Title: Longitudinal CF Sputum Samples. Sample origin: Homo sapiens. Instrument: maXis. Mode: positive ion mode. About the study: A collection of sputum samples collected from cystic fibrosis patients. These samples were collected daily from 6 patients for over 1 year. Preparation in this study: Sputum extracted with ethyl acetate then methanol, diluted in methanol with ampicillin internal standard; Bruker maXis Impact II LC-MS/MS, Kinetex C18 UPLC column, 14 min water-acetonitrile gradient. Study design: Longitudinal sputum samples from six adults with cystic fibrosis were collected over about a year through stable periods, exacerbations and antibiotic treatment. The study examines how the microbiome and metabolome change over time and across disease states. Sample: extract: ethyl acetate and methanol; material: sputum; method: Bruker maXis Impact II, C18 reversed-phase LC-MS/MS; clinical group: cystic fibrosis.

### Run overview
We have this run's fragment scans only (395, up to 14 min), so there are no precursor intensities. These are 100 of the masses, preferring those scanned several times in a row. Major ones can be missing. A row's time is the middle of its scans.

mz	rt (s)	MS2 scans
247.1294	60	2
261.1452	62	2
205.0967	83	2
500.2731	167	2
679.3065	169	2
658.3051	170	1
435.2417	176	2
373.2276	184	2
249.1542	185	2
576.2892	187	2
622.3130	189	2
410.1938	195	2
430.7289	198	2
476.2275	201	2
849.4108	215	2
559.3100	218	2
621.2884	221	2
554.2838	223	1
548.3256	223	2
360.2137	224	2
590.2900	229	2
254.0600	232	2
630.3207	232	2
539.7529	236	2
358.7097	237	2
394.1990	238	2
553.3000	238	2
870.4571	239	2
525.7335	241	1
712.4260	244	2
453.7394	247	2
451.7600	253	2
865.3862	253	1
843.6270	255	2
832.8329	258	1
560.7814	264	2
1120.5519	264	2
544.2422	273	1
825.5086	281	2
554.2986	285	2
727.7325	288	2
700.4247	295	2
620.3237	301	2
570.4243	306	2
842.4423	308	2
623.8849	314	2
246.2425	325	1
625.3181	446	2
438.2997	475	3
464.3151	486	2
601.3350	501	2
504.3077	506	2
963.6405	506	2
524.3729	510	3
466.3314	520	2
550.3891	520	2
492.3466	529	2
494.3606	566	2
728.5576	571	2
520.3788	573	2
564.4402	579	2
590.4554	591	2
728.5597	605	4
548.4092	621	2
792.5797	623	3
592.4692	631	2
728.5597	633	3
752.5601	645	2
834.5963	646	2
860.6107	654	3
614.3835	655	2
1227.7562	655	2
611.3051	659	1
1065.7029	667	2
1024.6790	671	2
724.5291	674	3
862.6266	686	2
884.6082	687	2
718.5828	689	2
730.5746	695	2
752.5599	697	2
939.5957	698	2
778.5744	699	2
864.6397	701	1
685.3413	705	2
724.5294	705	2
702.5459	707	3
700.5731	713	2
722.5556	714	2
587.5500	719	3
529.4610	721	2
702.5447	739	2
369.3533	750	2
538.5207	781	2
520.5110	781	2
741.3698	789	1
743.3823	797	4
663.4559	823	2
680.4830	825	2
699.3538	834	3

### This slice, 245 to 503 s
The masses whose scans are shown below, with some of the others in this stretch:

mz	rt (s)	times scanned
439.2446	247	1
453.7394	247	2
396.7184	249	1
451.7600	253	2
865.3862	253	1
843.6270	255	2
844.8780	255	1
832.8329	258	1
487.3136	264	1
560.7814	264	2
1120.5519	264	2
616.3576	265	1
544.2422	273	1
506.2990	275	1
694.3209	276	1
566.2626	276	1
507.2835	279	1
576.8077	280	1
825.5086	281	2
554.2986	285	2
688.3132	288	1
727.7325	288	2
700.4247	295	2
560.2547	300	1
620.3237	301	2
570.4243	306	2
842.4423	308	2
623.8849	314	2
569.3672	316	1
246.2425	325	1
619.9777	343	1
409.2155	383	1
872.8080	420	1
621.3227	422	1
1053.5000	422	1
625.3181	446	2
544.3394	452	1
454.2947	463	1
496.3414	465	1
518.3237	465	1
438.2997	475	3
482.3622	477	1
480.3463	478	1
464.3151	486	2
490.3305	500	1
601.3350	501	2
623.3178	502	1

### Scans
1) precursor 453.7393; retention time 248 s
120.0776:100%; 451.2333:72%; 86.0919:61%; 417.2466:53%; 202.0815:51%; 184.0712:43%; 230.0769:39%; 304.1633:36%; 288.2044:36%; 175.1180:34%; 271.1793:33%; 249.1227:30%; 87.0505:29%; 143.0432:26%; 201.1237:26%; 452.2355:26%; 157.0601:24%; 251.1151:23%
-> Fragments with one fitting formula: 157.0601 C6H9N2O3+.

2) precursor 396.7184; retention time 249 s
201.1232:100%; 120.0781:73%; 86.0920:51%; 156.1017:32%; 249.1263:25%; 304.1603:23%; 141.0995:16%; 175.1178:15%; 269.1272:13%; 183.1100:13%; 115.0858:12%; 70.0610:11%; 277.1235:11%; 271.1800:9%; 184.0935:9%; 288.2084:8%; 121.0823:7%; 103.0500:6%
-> Fragments with one fitting formula: 115.0858 C5H11N2O+, 103.0500 C3H7N2O2+.

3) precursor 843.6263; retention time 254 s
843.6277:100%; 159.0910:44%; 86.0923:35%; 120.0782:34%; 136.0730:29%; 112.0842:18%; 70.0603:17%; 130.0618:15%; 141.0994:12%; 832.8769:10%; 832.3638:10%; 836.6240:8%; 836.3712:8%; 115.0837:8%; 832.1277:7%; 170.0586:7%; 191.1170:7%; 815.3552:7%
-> Fragments with one fitting formula: 159.0910 C10H11N2+.

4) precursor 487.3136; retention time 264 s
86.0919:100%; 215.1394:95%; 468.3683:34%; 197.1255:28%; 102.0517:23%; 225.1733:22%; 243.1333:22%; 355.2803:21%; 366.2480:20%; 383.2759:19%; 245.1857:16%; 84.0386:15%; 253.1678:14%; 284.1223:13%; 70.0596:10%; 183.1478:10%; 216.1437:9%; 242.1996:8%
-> Likely formula C23H42N4O7 ([M+H]+, ion C23H43N4O7+).

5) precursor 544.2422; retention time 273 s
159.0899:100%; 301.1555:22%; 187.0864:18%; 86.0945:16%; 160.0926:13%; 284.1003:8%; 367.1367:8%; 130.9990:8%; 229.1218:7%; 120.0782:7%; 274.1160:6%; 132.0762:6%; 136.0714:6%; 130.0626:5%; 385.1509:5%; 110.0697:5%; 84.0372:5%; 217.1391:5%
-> Ion formula probably C26H34N5O8+.

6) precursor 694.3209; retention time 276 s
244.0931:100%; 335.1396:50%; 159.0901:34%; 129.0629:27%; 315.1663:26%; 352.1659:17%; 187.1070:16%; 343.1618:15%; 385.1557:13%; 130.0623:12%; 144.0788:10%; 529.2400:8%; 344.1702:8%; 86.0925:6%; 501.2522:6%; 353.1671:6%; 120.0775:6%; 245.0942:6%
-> Likely formula C34H43N7O9 ([M+H]+, ion C34H44N7O9+).
Fragment ions:
120.0775: C3H10N3O2+
187.1070: C8H15N2O3+
335.1396: C20H19N2O3+
343.1618: C14H23N4O6+
352.1659: C20H22N3O3+
385.1557: C24H21N2O3+

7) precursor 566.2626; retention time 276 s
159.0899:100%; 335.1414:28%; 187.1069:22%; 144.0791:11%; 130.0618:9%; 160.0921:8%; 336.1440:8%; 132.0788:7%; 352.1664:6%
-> Likely formula C29H35N5O7 ([M+H]+, ion C29H36N5O7+).

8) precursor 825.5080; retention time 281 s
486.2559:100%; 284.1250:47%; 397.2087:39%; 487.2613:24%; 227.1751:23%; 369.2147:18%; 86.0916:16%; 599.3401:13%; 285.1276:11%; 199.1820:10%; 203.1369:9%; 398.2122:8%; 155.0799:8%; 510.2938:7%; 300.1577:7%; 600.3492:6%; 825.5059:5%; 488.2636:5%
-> Ion formula probably C39H69N8O11+.
Fragment ions:
227.1751: C12H23N2O2+
486.2559: C21H36N5O8+
510.2938: C24H40N5O7+
825.5059: C39H69N8O11+ precursor

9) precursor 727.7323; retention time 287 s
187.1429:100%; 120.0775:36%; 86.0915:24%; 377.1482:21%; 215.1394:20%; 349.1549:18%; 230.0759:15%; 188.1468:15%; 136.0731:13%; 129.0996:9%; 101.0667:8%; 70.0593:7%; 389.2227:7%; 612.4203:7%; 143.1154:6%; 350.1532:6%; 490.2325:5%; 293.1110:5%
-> Tentative formulas, best first: C45H95N2O4+ 0.10.

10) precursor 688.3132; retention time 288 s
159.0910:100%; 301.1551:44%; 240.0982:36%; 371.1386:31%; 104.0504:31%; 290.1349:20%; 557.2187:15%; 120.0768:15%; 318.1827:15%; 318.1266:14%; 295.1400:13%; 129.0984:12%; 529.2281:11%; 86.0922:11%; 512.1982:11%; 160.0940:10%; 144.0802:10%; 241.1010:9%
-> Fragments with one fitting formula: 159.0910 C10H11N2+, 144.0802 C10H10N+.

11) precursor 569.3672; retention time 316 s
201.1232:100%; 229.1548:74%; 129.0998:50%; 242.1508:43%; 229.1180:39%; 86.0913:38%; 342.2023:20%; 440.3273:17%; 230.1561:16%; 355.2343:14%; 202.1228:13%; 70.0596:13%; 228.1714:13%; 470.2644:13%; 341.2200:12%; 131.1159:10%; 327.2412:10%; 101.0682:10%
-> Likely formula C27H48N6O7 ([M+H]+, ion C27H49N6O7+).
Fragment ions:
201.1232: C9H17N2O3+
202.1228: C13H16NO+
228.1714: C11H22N3O2+
229.1548: C11H21N2O3+
342.2023: C16H28N3O5+
355.2343: C17H31N4O4+
440.3273: C25H40N6O+•

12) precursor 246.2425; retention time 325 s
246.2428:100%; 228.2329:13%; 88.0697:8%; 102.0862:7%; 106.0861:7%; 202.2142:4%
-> The ion is C14H32NO2+. A better scan would help confirm this.
Fragment ions:
106.0861: C4H12NO2+
228.2329: C14H30NO+ (loss of H2O)
246.2428: C14H32NO2+ precursor

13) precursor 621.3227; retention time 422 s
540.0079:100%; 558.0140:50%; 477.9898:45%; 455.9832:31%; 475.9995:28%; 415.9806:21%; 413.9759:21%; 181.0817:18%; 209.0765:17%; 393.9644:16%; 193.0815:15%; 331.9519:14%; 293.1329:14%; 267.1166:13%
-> Ion formula probably C29H45N6O9+. A better scan would help confirm this. Some main peaks are unassigned, so the spectrum may be mixed.

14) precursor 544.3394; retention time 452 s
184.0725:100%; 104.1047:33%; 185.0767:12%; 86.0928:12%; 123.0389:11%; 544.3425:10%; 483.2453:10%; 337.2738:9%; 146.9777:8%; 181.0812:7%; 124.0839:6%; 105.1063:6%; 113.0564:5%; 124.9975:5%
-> Ion formula probably C26H52NNaO7P+. This ion alone may not settle the call.
Fragment ions:
113.0564: C4H10NaO2+
337.2738: C21H37O3+
544.3425: C26H52NNaO7P+ precursor

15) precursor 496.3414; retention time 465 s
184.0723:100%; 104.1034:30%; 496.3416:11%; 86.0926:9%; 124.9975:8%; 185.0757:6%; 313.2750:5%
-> Lipid LPC 16:0 (C24H50NO7P, [M+H]+), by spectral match. Branching and the place of the chain on the backbone are not determined.
Fragment ions:
184.0723: C5H15NO4P+
313.2750: C19H37O3+
496.3416: C24H51NO7P+ precursor

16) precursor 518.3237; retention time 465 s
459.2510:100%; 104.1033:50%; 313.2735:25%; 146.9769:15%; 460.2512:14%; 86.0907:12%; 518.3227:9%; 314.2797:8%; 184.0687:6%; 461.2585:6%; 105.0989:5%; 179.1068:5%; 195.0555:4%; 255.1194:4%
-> Comes out with scan 15, and the two masses fit one molecule, C24H50NO7P, as [M+H]+ there and [M+Na]+ here. That would make the ion C24H50NNaO7P+.

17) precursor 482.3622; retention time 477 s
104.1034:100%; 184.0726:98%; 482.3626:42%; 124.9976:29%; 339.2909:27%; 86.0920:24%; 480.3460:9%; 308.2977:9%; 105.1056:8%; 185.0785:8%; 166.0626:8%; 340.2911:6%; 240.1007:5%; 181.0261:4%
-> The ion is C24H53NO6P+. A better scan would help confirm this.

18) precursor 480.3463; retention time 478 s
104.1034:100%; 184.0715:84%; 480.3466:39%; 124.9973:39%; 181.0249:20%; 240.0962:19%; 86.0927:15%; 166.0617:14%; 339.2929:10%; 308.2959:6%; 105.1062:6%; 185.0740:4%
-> The ion is C24H51NO6P+. A better scan would help confirm this. Some main peaks are unassigned, so the spectrum may be mixed.

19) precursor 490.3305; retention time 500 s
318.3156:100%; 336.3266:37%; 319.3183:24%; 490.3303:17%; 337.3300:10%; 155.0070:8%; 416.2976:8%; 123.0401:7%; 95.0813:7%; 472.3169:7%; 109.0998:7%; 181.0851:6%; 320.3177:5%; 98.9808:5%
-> Tentatively the lipid LPE O-20:3 (C25H48NO6P, [M+H]+). A better scan would help confirm this.
Fragment ions:
181.0851: C10H13O3+
318.3156: C22H40N+
336.3266: C22H42NO+
472.3169: C25H47NO5P+ (loss of H2O)
490.3303: C25H49NO6P+ precursor

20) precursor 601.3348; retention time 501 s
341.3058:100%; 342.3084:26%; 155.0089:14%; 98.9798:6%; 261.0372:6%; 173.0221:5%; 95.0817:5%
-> Tentatively the lipid PI O-18:0 (C27H53O12P, [M+H]+). This ion alone may not settle the call.
Fragment ions:
261.0372: C6H14O9P+
341.3058: C21H41O3+

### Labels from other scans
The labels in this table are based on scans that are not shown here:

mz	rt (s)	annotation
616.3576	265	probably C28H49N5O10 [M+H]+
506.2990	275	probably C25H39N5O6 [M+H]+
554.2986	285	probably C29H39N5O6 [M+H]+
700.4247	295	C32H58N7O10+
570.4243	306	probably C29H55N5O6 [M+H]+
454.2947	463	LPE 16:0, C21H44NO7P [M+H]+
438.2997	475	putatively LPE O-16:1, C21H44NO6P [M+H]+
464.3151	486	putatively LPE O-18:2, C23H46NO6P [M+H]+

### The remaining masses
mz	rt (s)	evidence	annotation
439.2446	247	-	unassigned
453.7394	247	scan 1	unassigned
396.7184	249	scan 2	unassigned
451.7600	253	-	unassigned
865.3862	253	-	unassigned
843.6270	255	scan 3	unassigned
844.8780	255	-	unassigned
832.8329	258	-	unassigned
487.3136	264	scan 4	probably C23H42N4O7 [M+H]+
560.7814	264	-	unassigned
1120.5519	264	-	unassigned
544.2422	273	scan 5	tentatively C26H34N5O8+
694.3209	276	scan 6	probably C34H43N7O9 [M+H]+
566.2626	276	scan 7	probably C29H35N5O7 [M+H]+
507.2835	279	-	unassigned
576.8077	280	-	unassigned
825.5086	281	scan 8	tentatively C39H69N8O11+
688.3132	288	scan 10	unassigned
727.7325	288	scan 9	unassigned
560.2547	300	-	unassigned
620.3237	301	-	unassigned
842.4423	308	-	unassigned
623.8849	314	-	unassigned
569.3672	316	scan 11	probably C27H48N6O7 [M+H]+
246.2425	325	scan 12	probably C14H32NO2+
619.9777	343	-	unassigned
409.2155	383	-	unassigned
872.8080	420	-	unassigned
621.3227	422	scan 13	tentatively C29H45N6O9+ (the spectrum may be mixed)
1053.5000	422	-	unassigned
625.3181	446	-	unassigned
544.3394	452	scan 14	tentatively C26H52NNaO7P+
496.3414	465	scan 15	putatively LPC 16:0, C24H50NO7P [M+H]+
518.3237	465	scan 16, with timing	probably [M+Na]+ of the molecule that gives 496.3414 (putatively LPC 16:0)
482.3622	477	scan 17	probably C24H53NO6P+
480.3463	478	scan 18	probably C24H51NO6P+ (the spectrum may be mixed)
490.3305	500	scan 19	tentatively LPE O-20:3, C25H48NO6P [M+H]+
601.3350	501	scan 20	tentatively PI O-18:0, C27H53O12P [M+H]+
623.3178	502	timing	probably [M+Na]+ of the molecule that gives 601.3350 (tentatively PI O-18:0)

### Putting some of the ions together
- At 465 s, 2 masses probably come from one molecule, putatively LPC 16:0 (C24H50NO7P): 496.3414 [M+H]+ and 518.3237 [M+Na]+.
- At 501 s, 2 masses probably come from one molecule, tentatively PI O-18:0 (C27H53O12P): 601.3350 [M+H]+ and 623.3178 [M+Na]+.